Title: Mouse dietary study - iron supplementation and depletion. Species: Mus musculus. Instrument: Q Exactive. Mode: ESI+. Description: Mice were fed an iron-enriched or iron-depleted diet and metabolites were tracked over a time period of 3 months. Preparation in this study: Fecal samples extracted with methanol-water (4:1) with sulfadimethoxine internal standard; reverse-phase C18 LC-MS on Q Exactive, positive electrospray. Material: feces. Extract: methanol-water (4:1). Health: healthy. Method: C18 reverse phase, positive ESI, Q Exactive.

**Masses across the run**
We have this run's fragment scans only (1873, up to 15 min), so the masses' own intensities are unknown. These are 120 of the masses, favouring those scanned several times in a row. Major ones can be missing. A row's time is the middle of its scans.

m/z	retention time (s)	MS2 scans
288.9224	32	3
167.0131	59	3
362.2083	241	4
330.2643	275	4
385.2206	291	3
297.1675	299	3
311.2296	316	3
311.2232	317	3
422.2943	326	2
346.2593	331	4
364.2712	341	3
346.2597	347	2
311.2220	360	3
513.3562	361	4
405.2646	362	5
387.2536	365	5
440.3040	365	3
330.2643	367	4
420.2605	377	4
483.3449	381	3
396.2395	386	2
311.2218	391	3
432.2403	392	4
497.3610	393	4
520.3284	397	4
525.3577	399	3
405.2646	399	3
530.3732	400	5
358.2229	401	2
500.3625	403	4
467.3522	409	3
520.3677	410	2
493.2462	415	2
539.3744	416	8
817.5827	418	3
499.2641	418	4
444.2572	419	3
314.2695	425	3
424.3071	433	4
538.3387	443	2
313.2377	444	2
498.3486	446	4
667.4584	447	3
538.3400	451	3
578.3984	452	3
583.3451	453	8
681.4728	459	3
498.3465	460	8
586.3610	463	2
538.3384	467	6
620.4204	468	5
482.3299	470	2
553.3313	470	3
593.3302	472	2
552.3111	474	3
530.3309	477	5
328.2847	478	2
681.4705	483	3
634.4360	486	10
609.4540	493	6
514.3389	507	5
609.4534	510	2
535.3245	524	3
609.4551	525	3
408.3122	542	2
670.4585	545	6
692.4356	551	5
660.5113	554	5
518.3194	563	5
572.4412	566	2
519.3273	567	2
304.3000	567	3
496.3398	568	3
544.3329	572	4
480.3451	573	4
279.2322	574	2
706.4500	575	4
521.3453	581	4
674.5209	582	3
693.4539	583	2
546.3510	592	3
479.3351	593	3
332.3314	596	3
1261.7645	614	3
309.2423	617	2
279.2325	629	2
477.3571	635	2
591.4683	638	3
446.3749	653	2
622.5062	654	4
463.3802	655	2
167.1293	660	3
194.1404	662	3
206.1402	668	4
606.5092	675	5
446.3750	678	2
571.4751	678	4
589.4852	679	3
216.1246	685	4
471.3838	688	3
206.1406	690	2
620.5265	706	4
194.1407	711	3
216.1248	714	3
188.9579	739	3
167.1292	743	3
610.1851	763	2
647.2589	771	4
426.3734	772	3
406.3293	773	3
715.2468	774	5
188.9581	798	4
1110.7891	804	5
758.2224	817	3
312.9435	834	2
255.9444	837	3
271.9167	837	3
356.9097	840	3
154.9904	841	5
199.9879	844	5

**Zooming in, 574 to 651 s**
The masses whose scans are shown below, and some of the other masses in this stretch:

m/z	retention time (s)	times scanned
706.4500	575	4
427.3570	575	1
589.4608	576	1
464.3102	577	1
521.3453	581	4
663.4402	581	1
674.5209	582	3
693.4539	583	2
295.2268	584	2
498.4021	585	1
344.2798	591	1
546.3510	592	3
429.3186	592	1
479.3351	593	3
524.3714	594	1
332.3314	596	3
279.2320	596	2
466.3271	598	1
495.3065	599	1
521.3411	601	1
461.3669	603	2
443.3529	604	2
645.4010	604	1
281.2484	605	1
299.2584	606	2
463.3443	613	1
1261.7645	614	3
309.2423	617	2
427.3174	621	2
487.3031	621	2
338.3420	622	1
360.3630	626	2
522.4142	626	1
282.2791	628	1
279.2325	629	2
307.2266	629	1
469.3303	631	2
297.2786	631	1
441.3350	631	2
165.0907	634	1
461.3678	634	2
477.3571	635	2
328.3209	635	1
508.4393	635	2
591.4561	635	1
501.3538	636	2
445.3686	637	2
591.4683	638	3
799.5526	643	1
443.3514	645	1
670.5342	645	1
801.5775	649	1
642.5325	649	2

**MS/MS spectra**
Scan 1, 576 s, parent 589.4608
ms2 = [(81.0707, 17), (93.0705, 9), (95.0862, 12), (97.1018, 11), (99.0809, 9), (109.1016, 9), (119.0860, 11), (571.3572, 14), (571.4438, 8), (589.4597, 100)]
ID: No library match. No formula scored well. Fragments with one fitting formula: 119.0860 C9H11+, 109.1016 C8H13+, 99.0809 C6H11O+, 97.1018 C7H13+, 95.0862 C7H11+, 93.0705 C7H9+, 81.0707 C6H9+.

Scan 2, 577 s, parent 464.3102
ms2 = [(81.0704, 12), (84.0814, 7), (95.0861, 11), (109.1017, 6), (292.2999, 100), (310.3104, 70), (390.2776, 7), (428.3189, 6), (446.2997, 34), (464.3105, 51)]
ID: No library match. No formula scored well. Neutral losses: H2O to 446.2997. Fragments with one fitting formula: 109.1017 C8H13+, 95.0861 C7H11+, 84.0814 C5H10N+, 81.0704 C6H9+.

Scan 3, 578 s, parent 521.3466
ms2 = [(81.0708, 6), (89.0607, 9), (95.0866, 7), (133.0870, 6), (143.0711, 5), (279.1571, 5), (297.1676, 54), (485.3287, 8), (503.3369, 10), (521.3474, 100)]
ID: C28H50NaO7+; most likely C28H50O7 as [M+Na]+. No structure assigned.
Peak formulas, by exact mass: 521.3474 = C28H50NaO7+ (precursor); 503.3369 = C28H48NaO6+; 297.1676 = C14H26NaO5+; 279.1571 = C14H24NaO4+; 143.0711 = C7H11O3+; 95.0866 = C7H11+; 81.0708 = C6H9+

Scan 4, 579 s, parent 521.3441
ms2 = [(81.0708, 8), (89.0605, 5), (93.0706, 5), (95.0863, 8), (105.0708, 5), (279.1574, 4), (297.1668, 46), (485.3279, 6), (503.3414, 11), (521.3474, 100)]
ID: C28H50NaO7+; most likely C28H50O7 as [M+Na]+. No structure assigned.
Peak formulas, by exact mass: 521.3474 = C28H50NaO7+ (precursor); 297.1668 = C14H26NaO5+; 279.1574 = C14H24NaO4+; 105.0708 = C8H9+; 95.0863 = C7H11+; 93.0706 = C7H9+; 81.0708 = C6H9+

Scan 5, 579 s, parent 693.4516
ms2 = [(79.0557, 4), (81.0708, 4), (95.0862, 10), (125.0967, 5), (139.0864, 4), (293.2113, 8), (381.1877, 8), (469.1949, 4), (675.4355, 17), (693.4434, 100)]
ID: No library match. No formula scored well. Fragments with one fitting formula: 125.0967 C8H13O+, 95.0862 C7H11+, 81.0708 C6H9+.

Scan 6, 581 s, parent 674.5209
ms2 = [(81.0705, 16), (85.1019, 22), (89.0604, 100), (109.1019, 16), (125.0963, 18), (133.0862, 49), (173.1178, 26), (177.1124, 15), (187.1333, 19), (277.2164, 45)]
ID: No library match. Tentative formulas, best first: C37H72NO9+ 0.71. Under C37H72NO9+: fragment formulas: 277.2164 C18H29O2+, 187.1333 C10H19O3+, 173.1178 C9H17O3+, 125.0963 C8H13O+, 109.1019 C8H13+, 85.1019 C6H13+, 81.0705 C6H9+.

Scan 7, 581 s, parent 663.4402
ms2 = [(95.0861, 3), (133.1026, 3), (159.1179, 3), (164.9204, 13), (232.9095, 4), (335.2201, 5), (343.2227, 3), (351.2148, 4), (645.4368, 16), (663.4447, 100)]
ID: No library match. No formula scored well. Fragments with one fitting formula: 159.1179 C12H15+, 95.0861 C7H11+.

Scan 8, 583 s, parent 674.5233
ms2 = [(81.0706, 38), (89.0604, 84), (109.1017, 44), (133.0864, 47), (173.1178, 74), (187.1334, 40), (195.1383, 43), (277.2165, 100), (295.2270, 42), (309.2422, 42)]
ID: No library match. Tentative formulas, best first: C37H72NO9+ 0.22. Fragments with one fitting formula: 133.0864 C6H13O3+, 109.1017 C8H13+, 89.0604 C4H9O2+, 81.0706 C6H9+. Often a marker: 133.0864 (polyethylene glycol unit), 89.0604 (polyethylene glycol unit); isomers are possible.

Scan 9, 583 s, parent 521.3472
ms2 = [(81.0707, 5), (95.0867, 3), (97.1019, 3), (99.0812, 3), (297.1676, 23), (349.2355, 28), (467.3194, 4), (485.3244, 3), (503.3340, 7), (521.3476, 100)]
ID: Ion formula probably C28H50NaO7+.
Peak formulas, by exact mass: 521.3476 = C28H50NaO7+ (precursor); 503.3340 = C28H48NaO6+; 349.2355 = C19H34NaO4+; 297.1676 = C14H26NaO5+; 99.0812 = C6H11O+; 97.1019 = C7H13+; 95.0867 = C7H11+; 81.0707 = C6H9+

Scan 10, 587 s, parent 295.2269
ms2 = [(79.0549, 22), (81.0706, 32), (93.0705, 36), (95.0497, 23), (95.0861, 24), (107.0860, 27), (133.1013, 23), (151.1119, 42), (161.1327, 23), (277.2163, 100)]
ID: C18H31O3+; most likely C18H30O3 as [M+H]+. No structure assigned.
Peak formulas, by exact mass: 277.2163 = C18H29O2+; 161.1327 = C12H17+; 151.1119 = C10H15O+; 133.1013 = C10H13+; 107.0860 = C8H11+; 95.0861 = C7H11+; 95.0497 = C6H7O+; 93.0705 = C7H9+; 81.0706 = C6H9+; 79.0549 = C6H7+

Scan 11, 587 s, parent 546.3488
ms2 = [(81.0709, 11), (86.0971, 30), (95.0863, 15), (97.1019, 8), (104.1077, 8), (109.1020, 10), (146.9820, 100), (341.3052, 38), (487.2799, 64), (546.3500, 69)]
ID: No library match. No formula scored well. Fragments with one fitting formula: 109.1020 C8H13+, 104.1077 C5H14NO+, 97.1019 C7H13+, 95.0863 C7H11+, 86.0971 C5H12N+, 81.0709 C6H9+. Often a marker: 86.0971 (leucine or isoleucine immonium); isomers are possible.

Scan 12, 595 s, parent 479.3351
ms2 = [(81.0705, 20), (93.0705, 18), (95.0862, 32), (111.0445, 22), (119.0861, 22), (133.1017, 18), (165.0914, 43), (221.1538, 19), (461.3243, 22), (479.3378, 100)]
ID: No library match. Tentative formulas, best first: C26H48NaO6+ 0.57. The first would be C26H48O6 as [M+Na]+. Under C26H48NaO6+: fragments: 461.3243 C26H46NaO5+, 221.1538 C14H21O2+, 165.0914 C10H13O2+, 133.1017 C10H13+, 119.0861 C9H11+, 111.0445 C6H7O2+, 95.0862 C7H11+, 93.0705 C7H9+, 81.0705 C6H9+. Neutral losses: H2O to 461.3243.

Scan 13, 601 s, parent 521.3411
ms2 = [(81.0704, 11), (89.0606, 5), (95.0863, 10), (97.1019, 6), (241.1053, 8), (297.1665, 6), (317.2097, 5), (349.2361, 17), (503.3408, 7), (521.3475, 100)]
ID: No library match. No formula scored well. Fragments with one fitting formula: 97.1019 C7H13+, 95.0863 C7H11+, 89.0606 C4H9O2+, 81.0704 C6H9+. Often a marker: 89.0606 (polyethylene glycol unit); isomers are possible.

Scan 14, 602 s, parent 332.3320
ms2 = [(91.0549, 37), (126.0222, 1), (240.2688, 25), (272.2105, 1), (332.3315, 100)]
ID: Tentatively Benzyl-dimethyl-tetradecylammonium, CCCCCCCCCCCCCC[N+](C)(C)Cc1ccccc1 or a related isomer (C23H42N, [M]+).
Peak formulas, by exact mass: 332.3315 = C23H42N+ (precursor); 240.2688 = C16H34N+; 91.0549 = C7H7+

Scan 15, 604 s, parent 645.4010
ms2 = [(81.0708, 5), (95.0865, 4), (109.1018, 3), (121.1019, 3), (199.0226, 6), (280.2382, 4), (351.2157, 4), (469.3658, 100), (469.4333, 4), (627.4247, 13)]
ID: Ion formula probably C35H58NaO9+. A better scan would help confirm this.
Peak formulas, by exact mass: 469.3658 = C29H50NaO3+; 199.0226 = C6H8NaO6+; 81.0708 = C6H9+

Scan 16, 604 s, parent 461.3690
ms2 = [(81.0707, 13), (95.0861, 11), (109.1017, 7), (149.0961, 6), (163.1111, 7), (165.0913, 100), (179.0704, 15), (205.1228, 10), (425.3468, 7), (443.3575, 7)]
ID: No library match. No formula scored well. Fragments with one fitting formula: 109.1017 C8H13+, 95.0861 C7H11+, 81.0707 C6H9+.

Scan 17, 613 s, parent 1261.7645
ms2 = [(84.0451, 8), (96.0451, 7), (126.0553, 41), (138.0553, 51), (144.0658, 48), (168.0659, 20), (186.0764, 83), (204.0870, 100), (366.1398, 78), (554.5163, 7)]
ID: Ion formula probably C60H113N2O25+. Another ion of the same compound would help confirm this.
Peak formulas, by exact mass: 366.1398 = C14H24NO10+; 204.0870 = C8H14NO5+; 186.0764 = C8H12NO4+; 168.0659 = C8H10NO3+; 144.0658 = C6H10NO3+; 138.0553 = C7H8NO2+; 126.0553 = C6H8NO2+; 96.0451 = C5H6NO+; 84.0451 = C4H6NO+

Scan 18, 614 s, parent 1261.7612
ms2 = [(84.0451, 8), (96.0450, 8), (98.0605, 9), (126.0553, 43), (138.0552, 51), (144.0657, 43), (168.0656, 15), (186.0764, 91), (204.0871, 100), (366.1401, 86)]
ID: Ion formula probably C60H113N2O25+. Another ion of the same compound would help confirm this.
Peak formulas, by exact mass: 366.1401 = C14H24NO10+; 204.0871 = C8H14NO5+; 186.0764 = C8H12NO4+; 168.0656 = C8H10NO3+; 144.0657 = C6H10NO3+; 138.0552 = C7H8NO2+; 126.0553 = C6H8NO2+; 98.0605 = C5H8NO+; 96.0450 = C5H6NO+; 84.0451 = C4H6NO+

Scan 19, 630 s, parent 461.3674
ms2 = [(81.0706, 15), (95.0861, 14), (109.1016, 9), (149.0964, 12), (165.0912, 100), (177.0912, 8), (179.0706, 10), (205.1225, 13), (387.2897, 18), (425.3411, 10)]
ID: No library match. Tentative formulas, best first: C26H53O4S+ 0.28. Fragments with one fitting formula: 109.1016 C8H13+, 95.0861 C7H11+, 81.0706 C6H9+.

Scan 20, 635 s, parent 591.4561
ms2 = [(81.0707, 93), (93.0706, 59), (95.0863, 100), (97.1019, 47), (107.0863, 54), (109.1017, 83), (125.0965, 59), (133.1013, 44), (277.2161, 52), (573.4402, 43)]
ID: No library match. No formula scored well. Fragments with one fitting formula: 133.1013 C10H13+, 125.0965 C8H13O+, 109.1017 C8H13+, 107.0863 C8H11+, 97.1019 C7H13+, 95.0863 C7H11+, 93.0706 C7H9+, 81.0707 C6H9+.

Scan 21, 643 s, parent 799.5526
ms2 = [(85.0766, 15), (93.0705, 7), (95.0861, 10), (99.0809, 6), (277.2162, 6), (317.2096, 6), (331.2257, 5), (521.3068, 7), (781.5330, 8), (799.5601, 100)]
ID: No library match. No formula scored well. Fragments with one fitting formula: 99.0809 C6H11O+, 95.0861 C7H11+, 93.0705 C7H9+, 85.0766 C4H9N2+.

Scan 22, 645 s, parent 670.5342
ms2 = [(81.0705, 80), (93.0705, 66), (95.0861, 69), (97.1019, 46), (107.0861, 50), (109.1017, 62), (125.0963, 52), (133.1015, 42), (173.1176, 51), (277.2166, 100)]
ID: Ion formula probably C39H73O8+.

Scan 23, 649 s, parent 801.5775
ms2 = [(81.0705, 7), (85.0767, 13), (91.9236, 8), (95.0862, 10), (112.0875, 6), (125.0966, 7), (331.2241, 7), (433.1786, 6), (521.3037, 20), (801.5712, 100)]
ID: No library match. No formula scored well. Fragments with one fitting formula: 125.0966 C8H13O+, 95.0862 C7H11+, 85.0767 C4H9N2+, 81.0705 C6H9+.

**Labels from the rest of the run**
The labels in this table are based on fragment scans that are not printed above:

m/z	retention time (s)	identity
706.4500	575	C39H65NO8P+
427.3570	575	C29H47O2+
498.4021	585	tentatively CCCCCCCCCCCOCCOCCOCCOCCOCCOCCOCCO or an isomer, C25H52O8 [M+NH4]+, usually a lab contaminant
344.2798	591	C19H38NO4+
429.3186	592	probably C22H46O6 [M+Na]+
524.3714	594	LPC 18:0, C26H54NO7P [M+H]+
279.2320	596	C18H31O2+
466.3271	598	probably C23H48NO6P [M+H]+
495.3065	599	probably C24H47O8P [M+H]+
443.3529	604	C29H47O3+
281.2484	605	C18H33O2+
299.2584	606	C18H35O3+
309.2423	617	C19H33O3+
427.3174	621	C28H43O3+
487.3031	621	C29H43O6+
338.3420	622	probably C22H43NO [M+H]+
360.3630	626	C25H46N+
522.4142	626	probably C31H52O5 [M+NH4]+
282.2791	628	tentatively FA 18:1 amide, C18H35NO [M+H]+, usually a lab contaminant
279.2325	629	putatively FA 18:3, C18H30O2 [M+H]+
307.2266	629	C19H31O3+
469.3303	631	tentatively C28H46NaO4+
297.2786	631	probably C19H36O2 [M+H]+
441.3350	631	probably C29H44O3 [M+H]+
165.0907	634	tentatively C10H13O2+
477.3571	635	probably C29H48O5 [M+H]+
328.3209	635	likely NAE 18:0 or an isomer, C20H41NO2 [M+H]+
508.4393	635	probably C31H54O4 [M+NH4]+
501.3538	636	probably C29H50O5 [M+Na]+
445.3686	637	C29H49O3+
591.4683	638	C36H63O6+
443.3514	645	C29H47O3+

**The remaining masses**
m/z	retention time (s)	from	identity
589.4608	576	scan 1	not assigned
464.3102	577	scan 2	not assigned
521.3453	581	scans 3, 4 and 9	probably C28H50O7 [M+Na]+
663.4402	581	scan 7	not assigned
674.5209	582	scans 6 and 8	not assigned
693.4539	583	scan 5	not assigned
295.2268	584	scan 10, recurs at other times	probably C18H30O3 [M+H]+ (perhaps background, or a peak's tail)
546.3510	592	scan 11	not assigned
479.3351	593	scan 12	not assigned
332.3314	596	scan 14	tentatively Benzyl-dimethyl-tetradecylammonium or an isomer, C23H42N [M]+, usually a lab contaminant
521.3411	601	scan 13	not assigned
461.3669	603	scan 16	not assigned
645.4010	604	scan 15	tentatively C35H58NaO9+
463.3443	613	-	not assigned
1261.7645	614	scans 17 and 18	tentatively C60H113N2O25+
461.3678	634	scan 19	not assigned
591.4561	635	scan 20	not assigned
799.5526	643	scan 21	not assigned
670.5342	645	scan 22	perhaps an isotope peak of C39H73O8+
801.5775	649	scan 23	not assigned
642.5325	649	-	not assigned